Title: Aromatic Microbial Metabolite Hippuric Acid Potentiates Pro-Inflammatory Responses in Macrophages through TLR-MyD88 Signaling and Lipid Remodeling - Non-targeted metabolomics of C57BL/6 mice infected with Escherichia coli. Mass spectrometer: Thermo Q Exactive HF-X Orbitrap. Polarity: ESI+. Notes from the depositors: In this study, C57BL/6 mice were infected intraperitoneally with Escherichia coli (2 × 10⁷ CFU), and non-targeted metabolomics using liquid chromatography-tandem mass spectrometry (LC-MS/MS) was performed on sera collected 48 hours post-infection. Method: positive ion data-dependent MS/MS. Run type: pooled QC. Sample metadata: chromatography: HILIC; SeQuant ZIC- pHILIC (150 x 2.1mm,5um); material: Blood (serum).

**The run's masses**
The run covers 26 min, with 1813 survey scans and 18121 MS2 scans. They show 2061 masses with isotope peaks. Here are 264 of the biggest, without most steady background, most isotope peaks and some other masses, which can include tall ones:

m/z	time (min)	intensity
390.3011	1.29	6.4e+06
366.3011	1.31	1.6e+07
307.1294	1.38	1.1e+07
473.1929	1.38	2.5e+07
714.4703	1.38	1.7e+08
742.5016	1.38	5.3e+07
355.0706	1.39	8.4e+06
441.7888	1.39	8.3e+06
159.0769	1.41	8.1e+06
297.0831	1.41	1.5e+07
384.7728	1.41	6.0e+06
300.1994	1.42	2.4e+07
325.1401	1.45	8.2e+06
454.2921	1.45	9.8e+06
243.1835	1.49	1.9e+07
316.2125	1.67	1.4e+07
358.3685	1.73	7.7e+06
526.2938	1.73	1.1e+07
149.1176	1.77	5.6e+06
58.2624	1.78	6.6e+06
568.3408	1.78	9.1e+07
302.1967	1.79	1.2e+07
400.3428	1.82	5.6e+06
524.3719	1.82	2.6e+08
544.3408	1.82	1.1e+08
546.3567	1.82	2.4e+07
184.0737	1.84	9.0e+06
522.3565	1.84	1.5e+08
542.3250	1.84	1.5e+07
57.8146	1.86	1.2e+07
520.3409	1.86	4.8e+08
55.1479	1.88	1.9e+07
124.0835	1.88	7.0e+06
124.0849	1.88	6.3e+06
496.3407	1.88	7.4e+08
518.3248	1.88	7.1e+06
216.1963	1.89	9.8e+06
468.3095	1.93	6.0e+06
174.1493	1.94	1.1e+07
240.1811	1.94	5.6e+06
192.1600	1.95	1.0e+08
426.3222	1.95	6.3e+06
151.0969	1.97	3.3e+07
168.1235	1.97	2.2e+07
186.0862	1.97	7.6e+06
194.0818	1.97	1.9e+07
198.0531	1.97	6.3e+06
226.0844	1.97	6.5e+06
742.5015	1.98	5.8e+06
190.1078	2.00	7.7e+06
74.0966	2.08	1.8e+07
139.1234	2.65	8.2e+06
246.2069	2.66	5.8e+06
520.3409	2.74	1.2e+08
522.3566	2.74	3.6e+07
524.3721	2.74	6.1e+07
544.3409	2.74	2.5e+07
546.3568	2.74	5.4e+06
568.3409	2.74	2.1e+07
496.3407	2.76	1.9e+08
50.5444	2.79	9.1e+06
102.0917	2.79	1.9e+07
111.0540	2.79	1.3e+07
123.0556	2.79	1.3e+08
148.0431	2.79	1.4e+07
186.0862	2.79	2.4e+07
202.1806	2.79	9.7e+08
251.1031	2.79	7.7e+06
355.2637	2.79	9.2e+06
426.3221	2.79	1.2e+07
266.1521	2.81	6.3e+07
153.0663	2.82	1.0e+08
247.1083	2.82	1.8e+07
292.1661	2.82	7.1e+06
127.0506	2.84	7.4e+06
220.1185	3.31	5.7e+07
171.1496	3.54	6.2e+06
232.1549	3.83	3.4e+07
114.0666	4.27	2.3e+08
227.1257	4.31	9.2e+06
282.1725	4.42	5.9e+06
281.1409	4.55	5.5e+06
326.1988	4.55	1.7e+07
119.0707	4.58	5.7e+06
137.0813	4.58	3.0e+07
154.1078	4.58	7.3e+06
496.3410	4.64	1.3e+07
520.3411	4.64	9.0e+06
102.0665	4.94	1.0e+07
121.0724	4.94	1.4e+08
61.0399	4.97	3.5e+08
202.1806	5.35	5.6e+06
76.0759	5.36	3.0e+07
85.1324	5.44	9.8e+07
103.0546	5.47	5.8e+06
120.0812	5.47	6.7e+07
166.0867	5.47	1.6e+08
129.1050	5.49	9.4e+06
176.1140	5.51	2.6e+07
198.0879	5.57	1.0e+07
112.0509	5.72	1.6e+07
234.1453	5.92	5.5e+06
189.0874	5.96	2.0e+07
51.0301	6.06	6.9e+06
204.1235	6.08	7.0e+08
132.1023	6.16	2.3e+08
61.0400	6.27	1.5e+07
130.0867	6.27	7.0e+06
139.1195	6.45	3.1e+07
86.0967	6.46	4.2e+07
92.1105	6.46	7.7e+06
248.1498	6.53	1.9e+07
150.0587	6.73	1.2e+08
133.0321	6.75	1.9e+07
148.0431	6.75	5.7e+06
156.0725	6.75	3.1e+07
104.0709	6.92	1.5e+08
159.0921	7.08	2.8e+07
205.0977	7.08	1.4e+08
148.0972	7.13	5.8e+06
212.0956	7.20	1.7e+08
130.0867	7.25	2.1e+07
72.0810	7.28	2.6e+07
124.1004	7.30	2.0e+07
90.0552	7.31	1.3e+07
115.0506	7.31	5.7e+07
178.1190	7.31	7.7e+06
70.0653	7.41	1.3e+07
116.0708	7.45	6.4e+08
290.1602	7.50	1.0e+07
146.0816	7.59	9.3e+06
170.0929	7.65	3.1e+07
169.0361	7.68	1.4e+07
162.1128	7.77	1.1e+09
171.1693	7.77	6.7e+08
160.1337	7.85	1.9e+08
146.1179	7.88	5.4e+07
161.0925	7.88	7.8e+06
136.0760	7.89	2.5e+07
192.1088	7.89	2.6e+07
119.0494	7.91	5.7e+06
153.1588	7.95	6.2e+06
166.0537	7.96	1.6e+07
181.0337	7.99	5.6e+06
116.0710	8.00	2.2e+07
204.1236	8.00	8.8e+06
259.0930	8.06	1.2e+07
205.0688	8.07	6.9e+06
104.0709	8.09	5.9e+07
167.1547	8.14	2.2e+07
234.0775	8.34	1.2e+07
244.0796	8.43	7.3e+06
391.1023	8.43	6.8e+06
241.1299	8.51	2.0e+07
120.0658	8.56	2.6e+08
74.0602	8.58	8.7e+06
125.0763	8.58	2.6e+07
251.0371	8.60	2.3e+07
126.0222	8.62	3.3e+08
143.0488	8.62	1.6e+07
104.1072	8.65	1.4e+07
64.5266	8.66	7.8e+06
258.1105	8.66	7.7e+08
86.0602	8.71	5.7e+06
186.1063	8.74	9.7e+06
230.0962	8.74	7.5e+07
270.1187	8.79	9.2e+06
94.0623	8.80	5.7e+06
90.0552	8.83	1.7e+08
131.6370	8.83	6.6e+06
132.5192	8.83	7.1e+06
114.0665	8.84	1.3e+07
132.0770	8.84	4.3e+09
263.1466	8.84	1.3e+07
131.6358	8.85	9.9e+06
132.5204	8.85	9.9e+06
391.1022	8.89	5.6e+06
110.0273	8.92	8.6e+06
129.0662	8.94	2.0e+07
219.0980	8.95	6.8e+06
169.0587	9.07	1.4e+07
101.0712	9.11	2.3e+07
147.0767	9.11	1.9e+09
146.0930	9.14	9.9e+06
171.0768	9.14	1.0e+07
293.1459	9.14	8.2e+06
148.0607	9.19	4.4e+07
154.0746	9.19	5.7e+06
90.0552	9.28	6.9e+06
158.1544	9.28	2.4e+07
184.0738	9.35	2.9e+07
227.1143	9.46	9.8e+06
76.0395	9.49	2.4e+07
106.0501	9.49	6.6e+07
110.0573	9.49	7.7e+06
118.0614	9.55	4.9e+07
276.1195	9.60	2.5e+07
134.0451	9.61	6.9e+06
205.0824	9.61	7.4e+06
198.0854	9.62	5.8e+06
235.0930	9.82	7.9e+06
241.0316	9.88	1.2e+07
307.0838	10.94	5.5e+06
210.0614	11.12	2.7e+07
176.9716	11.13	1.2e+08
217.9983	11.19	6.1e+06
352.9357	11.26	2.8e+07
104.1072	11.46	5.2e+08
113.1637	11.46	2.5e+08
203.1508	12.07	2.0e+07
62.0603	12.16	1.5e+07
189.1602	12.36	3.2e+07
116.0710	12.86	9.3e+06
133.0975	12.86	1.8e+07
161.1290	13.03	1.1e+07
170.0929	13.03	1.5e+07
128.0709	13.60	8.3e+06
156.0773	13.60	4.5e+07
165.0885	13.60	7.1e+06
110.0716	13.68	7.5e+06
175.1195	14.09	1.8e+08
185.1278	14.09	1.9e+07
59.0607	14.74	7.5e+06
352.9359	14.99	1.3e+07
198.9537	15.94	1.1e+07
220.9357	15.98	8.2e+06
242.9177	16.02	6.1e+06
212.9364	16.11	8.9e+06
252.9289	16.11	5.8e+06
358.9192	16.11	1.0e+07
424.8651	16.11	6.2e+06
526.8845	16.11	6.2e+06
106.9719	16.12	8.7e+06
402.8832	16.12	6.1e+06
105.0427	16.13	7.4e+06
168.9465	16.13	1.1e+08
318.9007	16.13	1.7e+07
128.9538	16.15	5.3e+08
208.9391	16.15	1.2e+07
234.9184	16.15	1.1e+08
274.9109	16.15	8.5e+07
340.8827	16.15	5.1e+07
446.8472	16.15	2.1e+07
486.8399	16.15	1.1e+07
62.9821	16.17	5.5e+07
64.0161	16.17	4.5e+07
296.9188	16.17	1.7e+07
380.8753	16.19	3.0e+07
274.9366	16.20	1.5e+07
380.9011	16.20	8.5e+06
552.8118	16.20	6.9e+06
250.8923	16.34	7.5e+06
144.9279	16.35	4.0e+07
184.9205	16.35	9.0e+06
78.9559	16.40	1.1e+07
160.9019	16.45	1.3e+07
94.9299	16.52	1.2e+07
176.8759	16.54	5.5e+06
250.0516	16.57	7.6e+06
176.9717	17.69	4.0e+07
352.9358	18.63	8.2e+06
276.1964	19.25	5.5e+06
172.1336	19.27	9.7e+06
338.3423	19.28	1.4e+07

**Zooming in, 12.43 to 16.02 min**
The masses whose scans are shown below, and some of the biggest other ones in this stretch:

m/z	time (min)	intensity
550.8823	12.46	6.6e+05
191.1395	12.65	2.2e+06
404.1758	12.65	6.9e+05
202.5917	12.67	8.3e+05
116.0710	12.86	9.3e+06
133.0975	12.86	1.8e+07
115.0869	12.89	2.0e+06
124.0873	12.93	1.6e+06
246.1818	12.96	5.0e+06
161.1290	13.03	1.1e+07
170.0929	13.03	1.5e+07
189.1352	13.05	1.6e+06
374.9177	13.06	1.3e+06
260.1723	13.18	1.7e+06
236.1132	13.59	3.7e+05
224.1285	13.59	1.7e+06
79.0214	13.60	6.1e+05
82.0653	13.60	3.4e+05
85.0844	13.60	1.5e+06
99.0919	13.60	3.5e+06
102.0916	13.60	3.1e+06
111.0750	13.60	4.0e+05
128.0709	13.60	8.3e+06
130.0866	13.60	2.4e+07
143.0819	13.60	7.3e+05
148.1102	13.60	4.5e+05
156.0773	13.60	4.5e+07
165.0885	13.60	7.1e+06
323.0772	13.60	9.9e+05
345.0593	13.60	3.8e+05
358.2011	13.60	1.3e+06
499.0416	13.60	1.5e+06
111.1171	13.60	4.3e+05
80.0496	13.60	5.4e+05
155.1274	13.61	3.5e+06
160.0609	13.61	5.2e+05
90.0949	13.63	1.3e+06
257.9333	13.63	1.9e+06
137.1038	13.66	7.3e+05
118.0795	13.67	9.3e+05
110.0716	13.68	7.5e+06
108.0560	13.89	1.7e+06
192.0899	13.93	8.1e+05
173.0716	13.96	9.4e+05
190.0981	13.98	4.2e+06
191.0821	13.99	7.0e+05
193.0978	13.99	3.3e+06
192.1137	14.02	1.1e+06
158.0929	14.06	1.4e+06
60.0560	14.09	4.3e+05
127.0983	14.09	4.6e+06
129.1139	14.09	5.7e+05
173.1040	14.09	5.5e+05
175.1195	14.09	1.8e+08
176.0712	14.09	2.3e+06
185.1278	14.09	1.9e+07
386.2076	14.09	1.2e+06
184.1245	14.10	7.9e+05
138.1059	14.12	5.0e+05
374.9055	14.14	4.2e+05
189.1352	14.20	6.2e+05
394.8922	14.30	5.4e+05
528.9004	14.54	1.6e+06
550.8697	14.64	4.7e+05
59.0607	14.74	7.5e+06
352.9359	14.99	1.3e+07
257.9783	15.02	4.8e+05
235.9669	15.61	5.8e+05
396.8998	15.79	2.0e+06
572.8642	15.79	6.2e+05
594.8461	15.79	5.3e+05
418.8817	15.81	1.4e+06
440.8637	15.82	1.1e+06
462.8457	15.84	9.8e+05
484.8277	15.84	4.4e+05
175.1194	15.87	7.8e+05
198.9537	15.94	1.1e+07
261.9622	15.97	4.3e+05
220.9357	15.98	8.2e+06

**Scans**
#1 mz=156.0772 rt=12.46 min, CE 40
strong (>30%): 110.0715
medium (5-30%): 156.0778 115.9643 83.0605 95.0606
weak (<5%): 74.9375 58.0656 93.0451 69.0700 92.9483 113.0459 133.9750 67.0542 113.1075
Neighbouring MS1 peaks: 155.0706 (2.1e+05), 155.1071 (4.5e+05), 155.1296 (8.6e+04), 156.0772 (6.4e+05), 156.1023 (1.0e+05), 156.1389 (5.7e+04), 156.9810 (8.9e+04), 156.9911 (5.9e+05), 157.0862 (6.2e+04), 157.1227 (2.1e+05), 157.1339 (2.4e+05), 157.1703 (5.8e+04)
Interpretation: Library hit: histidine; C6H9N3O2; [M+H]+; [nH]1cncc1CC(N)C(=O)O. Compound class: Carboxylic acids and derivatives.
Peaks: 83.0605 C4H7N2+; 93.0451 C5H5N2+; 95.0606 C5H7N2+; 110.0715 C5H8N3+ histidine immonium; 156.0778 C6H10N3O2+ precursor

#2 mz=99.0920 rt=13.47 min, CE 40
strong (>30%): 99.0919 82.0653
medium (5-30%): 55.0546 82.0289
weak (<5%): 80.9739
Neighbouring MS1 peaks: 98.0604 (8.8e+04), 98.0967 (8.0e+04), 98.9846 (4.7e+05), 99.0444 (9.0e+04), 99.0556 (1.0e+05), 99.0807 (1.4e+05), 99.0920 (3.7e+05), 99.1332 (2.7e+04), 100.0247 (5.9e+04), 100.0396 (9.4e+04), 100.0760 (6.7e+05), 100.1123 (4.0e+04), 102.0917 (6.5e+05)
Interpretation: Ion C5H11N2+, likely [M+H]+ of C5H10N2; structure open. The spectrum may be mixed.
Peaks: 55.0546 C4H7+; 82.0653 C5H8N+; 99.0919 C5H11N2+ precursor
Structure candidates for C5H10N2 [M+H]+, most likely first: 3-methylbut-3-enimidamide, C=C(C)CC(=N)N 7%; piperidin-2-imine, [H]N=C1CCCCN1 6%; something else 87%

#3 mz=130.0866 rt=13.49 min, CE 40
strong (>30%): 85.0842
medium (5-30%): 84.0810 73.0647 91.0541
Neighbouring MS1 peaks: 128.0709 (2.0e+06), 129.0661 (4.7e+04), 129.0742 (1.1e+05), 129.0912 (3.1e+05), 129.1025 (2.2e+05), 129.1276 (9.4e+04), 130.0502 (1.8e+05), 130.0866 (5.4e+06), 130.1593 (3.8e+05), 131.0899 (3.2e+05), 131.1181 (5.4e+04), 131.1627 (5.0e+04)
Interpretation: Ion C6H12NO2+, likely [M+H]+ of C6H11NO2; structure open. Some main peaks are unassigned, so the spectrum may be mixed.

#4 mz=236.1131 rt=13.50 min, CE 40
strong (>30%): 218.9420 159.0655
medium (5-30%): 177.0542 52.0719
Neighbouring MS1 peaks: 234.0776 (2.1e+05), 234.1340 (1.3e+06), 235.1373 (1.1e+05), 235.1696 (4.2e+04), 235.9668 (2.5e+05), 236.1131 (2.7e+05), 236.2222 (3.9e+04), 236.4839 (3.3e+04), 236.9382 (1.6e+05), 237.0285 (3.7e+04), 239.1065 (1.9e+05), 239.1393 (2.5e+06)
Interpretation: Ion formula C9H18NO6+; adduct and structure open. A better scan would help confirm this. The spectrum may be mixed.

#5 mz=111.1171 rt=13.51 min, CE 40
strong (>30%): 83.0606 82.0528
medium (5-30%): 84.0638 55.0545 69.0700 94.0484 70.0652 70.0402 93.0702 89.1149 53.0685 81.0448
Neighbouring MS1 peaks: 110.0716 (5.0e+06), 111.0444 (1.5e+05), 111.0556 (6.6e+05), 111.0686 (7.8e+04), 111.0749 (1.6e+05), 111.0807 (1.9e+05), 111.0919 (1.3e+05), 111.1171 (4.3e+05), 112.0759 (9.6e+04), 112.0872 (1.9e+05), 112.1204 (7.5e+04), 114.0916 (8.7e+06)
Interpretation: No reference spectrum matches. Formula: undetermined. Small ions: 69.0700 C5H9+, 55.0545 C4H7+. The spectrum may be mixed.

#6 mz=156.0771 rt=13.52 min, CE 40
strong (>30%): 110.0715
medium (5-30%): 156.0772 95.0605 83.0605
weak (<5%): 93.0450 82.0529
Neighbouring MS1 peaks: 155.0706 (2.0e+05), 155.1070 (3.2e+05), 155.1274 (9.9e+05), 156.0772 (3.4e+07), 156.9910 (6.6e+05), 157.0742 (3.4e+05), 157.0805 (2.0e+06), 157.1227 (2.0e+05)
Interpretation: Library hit: histidine; C6H9N3O2; [M+H]+; NC(Cc1cnc[nH]1)C(=O)O.
Peaks: 83.0605 C4H7N2+; 93.0450 C5H5N2+; 95.0605 C5H7N2+; 110.0715 C5H8N3+ histidine immonium; 156.0772 C6H10N3O2+ precursor

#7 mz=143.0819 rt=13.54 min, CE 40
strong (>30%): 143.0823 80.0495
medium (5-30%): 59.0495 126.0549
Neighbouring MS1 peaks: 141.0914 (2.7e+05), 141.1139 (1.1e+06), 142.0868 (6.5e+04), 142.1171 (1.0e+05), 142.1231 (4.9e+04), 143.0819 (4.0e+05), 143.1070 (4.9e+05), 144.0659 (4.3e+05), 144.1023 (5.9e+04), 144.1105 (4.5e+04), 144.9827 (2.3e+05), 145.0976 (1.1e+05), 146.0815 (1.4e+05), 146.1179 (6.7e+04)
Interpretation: Ion formula C6H11N2O2+; adduct and structure open.
Peaks: 59.0495 C3H7O+; 80.0495 C5H6N+; 126.0549 C6H8NO2+; 143.0823 C6H11N2O2+ precursor

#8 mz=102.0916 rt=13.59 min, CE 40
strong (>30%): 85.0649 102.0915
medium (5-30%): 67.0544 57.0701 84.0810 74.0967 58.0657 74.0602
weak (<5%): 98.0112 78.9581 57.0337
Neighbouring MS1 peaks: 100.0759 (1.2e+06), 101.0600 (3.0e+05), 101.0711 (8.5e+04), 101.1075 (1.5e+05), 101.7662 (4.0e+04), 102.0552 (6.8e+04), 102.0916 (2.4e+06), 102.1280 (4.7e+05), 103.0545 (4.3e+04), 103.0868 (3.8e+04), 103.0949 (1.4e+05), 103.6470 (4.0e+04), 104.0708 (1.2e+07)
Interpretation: Ion formula C5H12NO+; adduct and structure open. May be an in-source fragment.
Peaks: 57.0337 C3H5O+; 57.0701 C4H9+; 58.0657 C3H8N+; 67.0544 C5H7+; 74.0602 C3H8NO+; 74.0967 C4H12N+; 84.0810 C5H10N+; 85.0649 C5H9O+; 102.0915 C5H12NO+ precursor

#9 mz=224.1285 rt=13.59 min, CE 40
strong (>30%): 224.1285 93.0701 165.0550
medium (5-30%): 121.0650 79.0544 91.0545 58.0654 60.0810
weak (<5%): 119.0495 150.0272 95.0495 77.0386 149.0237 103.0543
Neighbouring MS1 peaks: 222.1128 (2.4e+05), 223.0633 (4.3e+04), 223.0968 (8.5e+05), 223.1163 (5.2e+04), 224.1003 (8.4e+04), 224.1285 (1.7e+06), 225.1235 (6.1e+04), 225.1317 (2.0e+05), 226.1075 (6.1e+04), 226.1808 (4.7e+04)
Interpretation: Ion formula C12H18NO3+; adduct and structure open.
Peaks: 58.0654 C3H8N+; 60.0810 C3H10N+; 77.0386 C6H5+; 79.0544 C6H7+; 91.0545 C7H7+; 93.0701 C7H9+; 95.0495 C6H7O+; 103.0543 C8H7+; 119.0495 C8H7O+; 121.0650 C8H9O+; 165.0550 C9H9O3+; 224.1285 C12H18NO3+ precursor
Structure candidates for C12H18NO3 [M]+, most likely first: tyrosine betaine, C[N+](C)(C)C(Cc1ccc(O)cc1)C(=O)O 10%; C[N+](C)(C)CC(OC(=O)O)c1ccccc1 (in silico) 5%; something else 85%

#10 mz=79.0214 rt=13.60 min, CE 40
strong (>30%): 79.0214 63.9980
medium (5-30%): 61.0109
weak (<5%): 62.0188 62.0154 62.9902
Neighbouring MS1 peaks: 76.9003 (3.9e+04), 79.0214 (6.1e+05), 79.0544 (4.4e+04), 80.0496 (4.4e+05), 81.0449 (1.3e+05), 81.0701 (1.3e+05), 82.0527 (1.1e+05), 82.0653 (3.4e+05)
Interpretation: [M+H]+ of C2H6OS; probably Dimethyl sulfoxide, C[S+](C)[O-] or a near isomer.
Peaks: 61.0109 C2H5S+; 79.0214 C2H7OS+ precursor
Structure candidates for C2H6OS [M+H]+, most likely first: Dimethyl sulfoxide, C[S+](C)[O-] 45%; something else 55%

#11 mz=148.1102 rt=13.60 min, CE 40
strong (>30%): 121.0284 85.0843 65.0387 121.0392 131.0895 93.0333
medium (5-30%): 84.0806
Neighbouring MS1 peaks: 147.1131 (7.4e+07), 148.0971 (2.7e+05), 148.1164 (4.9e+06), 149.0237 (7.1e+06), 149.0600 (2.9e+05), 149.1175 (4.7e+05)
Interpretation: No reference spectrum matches. Formula: undetermined. Small ions: 84.0806 C5H10N+. Commonly read as 84.0806 (lysine or pipecolate immonium), though other structures fit. The spectrum may be mixed.

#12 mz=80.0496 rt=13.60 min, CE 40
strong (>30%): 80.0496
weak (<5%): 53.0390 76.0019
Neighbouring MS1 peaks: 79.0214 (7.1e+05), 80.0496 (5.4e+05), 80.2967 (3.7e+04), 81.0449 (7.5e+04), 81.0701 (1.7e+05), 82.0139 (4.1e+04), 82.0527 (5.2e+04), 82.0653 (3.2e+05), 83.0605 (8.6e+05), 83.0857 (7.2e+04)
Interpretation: Ion formula C5H6N+; adduct and structure open. May be an in-source fragment.
Peaks: 53.0390 C4H5+; 80.0496 C5H6N+ precursor

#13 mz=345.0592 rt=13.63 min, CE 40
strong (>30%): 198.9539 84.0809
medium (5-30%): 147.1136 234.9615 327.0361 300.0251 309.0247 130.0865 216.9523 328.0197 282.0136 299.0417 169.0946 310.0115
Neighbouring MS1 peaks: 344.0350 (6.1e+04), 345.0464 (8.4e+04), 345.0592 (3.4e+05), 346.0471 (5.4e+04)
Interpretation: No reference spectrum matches. Formula: undetermined. Small ions: 147.1136 C6H15N2O2+, 130.0865 C6H12NO2+, 84.0809 C5H10N+. Commonly read as 84.0809 (lysine or pipecolate immonium), though other structures fit.

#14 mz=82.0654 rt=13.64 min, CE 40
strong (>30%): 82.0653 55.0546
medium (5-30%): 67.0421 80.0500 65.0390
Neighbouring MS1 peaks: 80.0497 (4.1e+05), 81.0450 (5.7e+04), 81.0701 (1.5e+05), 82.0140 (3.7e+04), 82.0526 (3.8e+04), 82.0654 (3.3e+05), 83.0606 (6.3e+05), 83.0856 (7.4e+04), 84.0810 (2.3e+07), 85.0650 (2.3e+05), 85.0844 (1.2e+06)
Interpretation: Ion formula C5H8N+; adduct and structure open.
Peaks: 55.0546 C4H7+; 65.0390 C5H5+; 82.0653 C5H8N+ precursor

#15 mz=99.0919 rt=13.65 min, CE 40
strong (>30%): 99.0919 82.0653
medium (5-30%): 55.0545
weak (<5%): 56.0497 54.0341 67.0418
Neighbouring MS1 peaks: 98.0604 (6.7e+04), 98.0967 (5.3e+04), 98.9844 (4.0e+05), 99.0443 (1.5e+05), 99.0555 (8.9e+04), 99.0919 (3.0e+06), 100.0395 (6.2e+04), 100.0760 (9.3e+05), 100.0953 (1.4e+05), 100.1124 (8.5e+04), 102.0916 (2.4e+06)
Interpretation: Ion formula C5H11N2+; adduct and structure open. Likely class: Organonitrogen compounds.
Peaks: 55.0545 C4H7+; 56.0497 C3H6N+; 82.0653 C5H8N+; 99.0919 C5H11N2+ precursor
Structure candidates for C5H10N2 [M+H]+, most likely first: 5-aminopentanenitrile, N#CCCCCN 44%; something else 56%

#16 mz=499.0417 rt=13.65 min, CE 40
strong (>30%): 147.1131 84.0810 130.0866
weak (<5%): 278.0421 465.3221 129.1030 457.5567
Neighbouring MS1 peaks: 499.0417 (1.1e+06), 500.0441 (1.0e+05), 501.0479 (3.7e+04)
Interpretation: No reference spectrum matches. Formula: undetermined. Small ions: 147.1131 C6H15N2O2+, 130.0866 C6H12NO2+, 84.0810 C5H10N+. Commonly read as 84.0810 (lysine or pipecolate immonium), though other structures fit.

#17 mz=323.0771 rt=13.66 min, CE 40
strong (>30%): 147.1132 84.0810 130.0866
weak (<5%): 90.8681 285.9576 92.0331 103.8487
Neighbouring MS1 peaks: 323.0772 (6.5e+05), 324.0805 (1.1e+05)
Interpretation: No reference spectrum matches. Formula: undetermined. Small ions: 147.1132 C6H15N2O2+, 130.0866 C6H12NO2+, 84.0810 C5H10N+. Commonly read as 84.0810 (lysine or pipecolate immonium), though other structures fit.

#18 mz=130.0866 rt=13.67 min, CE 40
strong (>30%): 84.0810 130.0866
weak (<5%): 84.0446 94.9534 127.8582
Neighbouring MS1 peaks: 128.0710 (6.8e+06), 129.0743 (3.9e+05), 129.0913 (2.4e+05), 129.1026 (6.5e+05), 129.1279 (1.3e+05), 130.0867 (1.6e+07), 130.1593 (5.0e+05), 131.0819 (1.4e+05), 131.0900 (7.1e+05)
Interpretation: Ion C6H12NO2+, likely [M+H]+ of C6H11NO2; structure open.
Peaks: 84.0810 C5H10N+; 130.0866 C6H12NO2+ precursor
Structure candidates for C6H11NO2 [M+H]+, most likely first: cycloleucine, NC1(C(=O)O)CCCC1 36%; something else 64%

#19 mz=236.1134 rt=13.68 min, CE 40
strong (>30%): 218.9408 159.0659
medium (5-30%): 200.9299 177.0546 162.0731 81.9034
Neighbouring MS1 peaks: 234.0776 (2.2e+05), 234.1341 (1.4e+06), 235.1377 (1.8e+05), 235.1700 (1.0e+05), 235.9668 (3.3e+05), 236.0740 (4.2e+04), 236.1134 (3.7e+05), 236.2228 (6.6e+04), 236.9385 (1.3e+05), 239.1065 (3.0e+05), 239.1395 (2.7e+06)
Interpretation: Ion formula C9H18NO6+; adduct and structure open. The spectrum may be mixed.

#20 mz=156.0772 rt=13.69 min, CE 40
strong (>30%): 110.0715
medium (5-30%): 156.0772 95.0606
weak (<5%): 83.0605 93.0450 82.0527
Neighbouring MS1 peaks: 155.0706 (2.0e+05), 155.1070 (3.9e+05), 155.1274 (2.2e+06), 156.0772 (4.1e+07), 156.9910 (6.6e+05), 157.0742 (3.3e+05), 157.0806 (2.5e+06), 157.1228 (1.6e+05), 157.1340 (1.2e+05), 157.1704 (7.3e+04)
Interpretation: Putatively histidine (C6H9N3O2, [M+H]+): NC(Cc1cnc[nH]1)C(=O)O.
Peaks: 83.0605 C4H7N2+; 93.0450 C5H5N2+; 95.0606 C5H7N2+; 110.0715 C5H8N3+ histidine immonium; 156.0772 C6H10N3O2+ precursor

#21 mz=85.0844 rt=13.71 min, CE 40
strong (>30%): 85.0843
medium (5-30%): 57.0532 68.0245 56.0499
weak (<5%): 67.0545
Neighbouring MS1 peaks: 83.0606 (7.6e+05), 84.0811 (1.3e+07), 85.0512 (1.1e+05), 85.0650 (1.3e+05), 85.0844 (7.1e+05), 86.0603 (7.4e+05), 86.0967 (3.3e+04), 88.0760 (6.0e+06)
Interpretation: Ion formula C5H10N+; adduct and structure open. What was isolated is the M+1 isotope of that ion.

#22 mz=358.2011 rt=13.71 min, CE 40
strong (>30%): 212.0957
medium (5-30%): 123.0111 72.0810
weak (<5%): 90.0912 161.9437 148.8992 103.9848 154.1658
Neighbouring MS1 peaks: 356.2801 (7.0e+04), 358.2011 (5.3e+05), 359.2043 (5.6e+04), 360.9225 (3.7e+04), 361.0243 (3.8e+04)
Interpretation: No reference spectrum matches. Formula: undetermined. Small ions: 72.0810 C4H10N+.

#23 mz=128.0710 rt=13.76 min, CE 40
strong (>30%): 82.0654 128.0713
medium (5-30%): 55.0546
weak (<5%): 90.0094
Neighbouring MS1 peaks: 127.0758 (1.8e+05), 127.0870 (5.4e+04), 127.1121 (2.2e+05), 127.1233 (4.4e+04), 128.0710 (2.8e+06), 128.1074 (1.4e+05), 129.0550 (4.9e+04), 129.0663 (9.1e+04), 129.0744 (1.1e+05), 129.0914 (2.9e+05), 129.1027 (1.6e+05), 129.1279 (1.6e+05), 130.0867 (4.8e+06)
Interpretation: Ion formula C6H10NO2+; adduct and structure open.
Peaks: 55.0546 C4H7+; 82.0654 C5H8N+; 128.0713 C6H10NO2+ precursor
Structure candidates for C6H9NO2 [M+H]+, most likely first: 2,3,4,5-tetrahydropyridine-2-carboxylic acid, O=C(O)C1CCCC=N1 24%; 4-Methylene-proline, C=C1CNC(C(=O)O)C1 7%; 4-methyl-2,3-dihydro-1H-pyrrole-2-carboxylic acid, CC1=CNC(C(=O)O)C1 4%; 3-methylidenepyrrolidine-2-carboxylic acid, C=C1CCNC1C(=O)O 4%; something else 61%

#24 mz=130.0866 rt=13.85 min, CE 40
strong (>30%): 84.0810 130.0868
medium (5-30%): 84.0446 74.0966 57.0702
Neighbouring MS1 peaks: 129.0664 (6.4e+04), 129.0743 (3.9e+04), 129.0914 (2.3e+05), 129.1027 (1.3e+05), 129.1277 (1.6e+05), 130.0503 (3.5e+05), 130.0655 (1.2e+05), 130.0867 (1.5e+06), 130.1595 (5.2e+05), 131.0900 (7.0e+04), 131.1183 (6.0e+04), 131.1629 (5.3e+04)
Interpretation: Ion C6H12NO2+, likely [M+H]+ of C6H11NO2; structure open.
Peaks: 57.0702 C4H9+; 74.0966 C4H12N+; 84.0446 C4H6NO+; 84.0810 C5H10N+; 130.0868 C6H12NO2+ precursor
Structure candidates for C6H11NO2 [M+H]+, most likely first: cycloleucine, NC1(C(=O)O)CCCC1 36%; something else 64%

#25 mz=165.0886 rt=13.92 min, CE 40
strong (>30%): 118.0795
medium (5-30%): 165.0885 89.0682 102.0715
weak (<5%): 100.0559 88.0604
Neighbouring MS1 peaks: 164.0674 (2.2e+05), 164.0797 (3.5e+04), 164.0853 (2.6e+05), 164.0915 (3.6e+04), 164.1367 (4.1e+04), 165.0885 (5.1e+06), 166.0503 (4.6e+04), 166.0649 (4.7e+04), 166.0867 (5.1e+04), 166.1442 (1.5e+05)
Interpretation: Best ion formula, uncertain: C8H14NaO2+. This ion alone may not settle the call. Some main peaks are unassigned, so the spectrum may be mixed.

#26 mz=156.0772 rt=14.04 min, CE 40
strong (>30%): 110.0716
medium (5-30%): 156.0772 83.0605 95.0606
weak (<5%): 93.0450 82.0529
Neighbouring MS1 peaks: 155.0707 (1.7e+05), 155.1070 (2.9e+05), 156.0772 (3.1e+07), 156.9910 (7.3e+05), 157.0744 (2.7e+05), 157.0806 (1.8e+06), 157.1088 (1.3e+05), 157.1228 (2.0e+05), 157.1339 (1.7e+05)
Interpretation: Level 2: histidine | C6H9N3O2 | [M+H]+ | NC(Cc1cnc[nH]1)C(=O)O.
Peaks: 83.0605 C4H7N2+; 93.0450 C5H5N2+; 95.0606 C5H7N2+; 110.0716 C5H8N3+ histidine immonium; 156.0772 C6H10N3O2+ precursor

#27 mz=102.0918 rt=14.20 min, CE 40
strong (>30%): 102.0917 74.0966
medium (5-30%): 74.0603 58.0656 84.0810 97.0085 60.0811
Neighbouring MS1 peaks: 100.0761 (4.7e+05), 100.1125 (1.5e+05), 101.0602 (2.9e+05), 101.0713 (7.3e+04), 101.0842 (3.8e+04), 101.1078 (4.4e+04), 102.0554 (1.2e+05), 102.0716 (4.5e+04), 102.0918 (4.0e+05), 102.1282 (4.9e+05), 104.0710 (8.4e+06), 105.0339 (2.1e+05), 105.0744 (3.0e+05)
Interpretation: Ion formula C5H12NO+; adduct and structure open.
Peaks: 58.0656 C3H8N+; 60.0811 C3H10N+; 74.0603 C3H8NO+; 74.0966 C4H12N+; 84.0810 C5H10N+; 102.0917 C5H12NO+ precursor

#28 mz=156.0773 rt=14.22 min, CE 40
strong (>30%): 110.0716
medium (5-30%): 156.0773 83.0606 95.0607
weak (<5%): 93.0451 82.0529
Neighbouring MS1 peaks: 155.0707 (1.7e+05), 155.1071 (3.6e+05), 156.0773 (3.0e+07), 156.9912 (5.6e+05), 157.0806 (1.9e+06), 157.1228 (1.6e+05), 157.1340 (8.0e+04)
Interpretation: [M+H]+ of histidine (C6H9N3O2); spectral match. C(=O)(O)C(N)Cc1cnc[nH]1.
Peaks: 83.0606 C4H7N2+; 93.0451 C5H5N2+; 95.0607 C5H7N2+; 110.0716 C5H8N3+ histidine immonium; 156.0773 C6H10N3O2+ precursor

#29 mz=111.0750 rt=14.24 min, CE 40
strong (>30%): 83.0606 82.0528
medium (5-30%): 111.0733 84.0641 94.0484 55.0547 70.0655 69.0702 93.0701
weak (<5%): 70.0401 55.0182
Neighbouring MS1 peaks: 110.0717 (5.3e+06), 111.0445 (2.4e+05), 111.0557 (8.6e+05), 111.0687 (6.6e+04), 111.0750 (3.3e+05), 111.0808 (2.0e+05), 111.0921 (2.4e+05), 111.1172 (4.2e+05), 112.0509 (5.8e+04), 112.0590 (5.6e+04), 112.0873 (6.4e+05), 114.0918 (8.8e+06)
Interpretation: Ion C5H8N3+, likely [M+H]+ of C5H7N3; structure open. What was isolated is the M+1 isotope of that ion. The spectrum may be mixed.

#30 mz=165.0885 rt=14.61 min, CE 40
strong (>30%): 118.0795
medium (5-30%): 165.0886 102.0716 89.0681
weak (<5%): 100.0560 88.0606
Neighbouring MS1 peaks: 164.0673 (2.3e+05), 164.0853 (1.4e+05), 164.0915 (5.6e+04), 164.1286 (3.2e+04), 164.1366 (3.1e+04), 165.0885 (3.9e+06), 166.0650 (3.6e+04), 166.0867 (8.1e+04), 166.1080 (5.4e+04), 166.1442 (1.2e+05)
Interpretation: Best ion formula, uncertain: C8H14NaO2+. This ion alone may not settle the call. Some main peaks are unassigned, so the spectrum may be mixed.

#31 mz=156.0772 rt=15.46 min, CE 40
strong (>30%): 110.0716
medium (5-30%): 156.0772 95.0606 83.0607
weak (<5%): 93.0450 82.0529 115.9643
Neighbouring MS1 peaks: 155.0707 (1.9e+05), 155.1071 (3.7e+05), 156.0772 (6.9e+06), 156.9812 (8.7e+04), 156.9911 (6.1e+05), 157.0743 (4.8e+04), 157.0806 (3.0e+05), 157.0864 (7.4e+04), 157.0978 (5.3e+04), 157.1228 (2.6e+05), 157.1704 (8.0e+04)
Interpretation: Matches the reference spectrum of histidine. Formula C6H9N3O2, ion [M+H]+, structure NC(Cc1cnc[nH]1)C(=O)O. (Organic acids and derivatives > Carboxylic acids and derivatives).
Peaks: 83.0607 C4H7N2+; 93.0450 C5H5N2+; 95.0606 C5H7N2+; 110.0716 C5H8N3+ histidine immonium; 156.0772 C6H10N3O2+ precursor

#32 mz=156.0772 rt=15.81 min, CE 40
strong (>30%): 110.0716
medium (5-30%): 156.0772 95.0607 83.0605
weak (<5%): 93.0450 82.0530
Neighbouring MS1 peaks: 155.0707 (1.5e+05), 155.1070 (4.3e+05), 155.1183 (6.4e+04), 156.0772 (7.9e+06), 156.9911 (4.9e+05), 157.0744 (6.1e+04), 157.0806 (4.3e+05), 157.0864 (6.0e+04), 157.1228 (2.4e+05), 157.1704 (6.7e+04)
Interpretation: Neutral formula C6H9N3O2 ([M+H]+); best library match histidine, SMILES NC(Cc1cnc[nH]1)C(=O)O. Stereochemistry is not determined.
Peaks: 83.0605 C4H7N2+; 93.0450 C5H5N2+; 95.0607 C5H7N2+; 110.0716 C5H8N3+ histidine immonium; 156.0772 C6H10N3O2+ precursor

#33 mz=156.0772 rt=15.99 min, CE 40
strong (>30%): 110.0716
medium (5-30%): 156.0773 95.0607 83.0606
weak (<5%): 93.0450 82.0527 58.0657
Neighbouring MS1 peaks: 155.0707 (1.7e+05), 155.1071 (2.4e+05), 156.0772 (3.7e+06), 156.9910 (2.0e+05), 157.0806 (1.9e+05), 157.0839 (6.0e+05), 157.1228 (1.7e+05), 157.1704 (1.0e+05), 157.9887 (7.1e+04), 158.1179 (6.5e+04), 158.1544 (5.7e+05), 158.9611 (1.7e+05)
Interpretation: Level 2: histidine | C6H9N3O2 | [M+H]+ | NC(Cc1cnc[nH]1)C(=O)O.
Peaks: 83.0606 C4H7N2+; 93.0450 C5H5N2+; 95.0607 C5H7N2+; 110.0716 C5H8N3+ histidine immonium; 156.0773 C6H10N3O2+ precursor

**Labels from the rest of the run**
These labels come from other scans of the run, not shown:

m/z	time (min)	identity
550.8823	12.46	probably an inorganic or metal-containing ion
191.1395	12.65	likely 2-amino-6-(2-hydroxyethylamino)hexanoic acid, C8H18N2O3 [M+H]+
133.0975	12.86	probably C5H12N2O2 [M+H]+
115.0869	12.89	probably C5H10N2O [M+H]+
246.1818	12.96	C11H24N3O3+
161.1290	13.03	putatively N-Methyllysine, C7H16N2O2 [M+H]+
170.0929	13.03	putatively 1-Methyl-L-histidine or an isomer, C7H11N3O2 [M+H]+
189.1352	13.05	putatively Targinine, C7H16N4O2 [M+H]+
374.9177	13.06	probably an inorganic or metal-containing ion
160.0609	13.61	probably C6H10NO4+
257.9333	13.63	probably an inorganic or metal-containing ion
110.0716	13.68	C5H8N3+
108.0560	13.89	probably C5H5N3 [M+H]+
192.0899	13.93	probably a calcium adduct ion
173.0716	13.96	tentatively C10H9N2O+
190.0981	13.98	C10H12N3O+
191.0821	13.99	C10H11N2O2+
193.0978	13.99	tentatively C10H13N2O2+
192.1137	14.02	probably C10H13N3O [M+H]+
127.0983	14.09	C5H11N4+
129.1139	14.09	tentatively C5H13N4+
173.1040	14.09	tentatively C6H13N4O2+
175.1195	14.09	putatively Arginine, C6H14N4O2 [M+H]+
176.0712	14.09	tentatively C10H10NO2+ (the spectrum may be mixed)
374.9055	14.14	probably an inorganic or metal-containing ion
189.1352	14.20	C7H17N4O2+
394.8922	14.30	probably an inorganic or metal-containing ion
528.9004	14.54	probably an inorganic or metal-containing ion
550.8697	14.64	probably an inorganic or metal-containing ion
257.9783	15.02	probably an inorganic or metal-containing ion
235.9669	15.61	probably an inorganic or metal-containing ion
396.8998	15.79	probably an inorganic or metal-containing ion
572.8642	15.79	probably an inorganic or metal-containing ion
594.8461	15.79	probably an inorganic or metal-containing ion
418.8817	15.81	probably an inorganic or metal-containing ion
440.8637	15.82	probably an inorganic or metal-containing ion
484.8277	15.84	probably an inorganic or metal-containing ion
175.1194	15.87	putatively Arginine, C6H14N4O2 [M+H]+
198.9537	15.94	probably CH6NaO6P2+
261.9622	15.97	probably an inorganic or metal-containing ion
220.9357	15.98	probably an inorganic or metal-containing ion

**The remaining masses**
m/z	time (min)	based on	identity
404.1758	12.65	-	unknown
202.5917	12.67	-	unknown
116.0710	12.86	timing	probably [M+H-NH3]+ of the molecule that gives 133.0975 (C5H12N2O2)
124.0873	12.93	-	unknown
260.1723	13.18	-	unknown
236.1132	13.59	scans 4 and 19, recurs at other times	probably C9H18NO6+ (the spectrum may be mixed) (perhaps background, or a peak's tail)
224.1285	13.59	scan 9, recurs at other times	C12H18NO3+ (perhaps background, or a peak's tail)
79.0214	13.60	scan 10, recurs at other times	likely Dimethyl sulfoxide or an isomer, C2H6OS [M+H]+, usually a lab contaminant (perhaps background, or a peak's tail)
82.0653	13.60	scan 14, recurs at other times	C5H8N+ (perhaps background, or a peak's tail)
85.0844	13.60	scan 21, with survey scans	probably an isotope peak of 84.0810
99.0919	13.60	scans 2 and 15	probably C5H10N2 [M+H]+ (the spectrum may be mixed)
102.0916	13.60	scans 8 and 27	C5H12NO+
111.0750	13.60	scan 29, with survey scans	probably an isotope peak of 110.0716
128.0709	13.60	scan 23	C6H10NO2+
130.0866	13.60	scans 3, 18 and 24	probably C6H11NO2 [M+H]+ (the spectrum may be mixed)
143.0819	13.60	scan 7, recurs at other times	C6H11N2O2+ (perhaps background, or a peak's tail)
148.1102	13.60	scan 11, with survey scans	probably an isotope peak of 147.1131
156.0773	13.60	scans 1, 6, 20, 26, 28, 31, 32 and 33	putatively histidine, C6H9N3O2 [M+H]+
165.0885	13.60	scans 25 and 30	tentatively C8H14NaO2+ (the spectrum may be mixed)
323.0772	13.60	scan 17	unknown
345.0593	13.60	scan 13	unknown
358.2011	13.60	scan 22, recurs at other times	unknown (perhaps background, or a peak's tail)
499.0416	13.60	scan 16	unknown
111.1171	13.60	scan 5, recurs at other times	unknown (perhaps background, or a peak's tail)
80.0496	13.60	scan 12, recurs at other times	probably C5H6N+ (perhaps background, or a peak's tail)
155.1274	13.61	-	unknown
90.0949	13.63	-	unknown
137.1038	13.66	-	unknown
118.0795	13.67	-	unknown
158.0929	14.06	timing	probably [M+H-NH3]+ of the molecule that gives 175.1195 (putatively Arginine)
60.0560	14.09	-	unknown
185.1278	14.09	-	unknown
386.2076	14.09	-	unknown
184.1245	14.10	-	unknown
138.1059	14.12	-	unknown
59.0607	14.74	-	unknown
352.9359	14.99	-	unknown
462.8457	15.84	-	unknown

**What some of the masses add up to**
- At 12.86 min, 2 masses probably come from one molecule, C5H12N2O2: 133.0975 [M+H]+ and 116.0710 [M+H-NH3]+.
- At 14.09 min, 2 masses probably come from one molecule, putatively Arginine (C6H14N4O2): 175.1195 [M+H]+ and 158.0929 [M+H-NH3]+.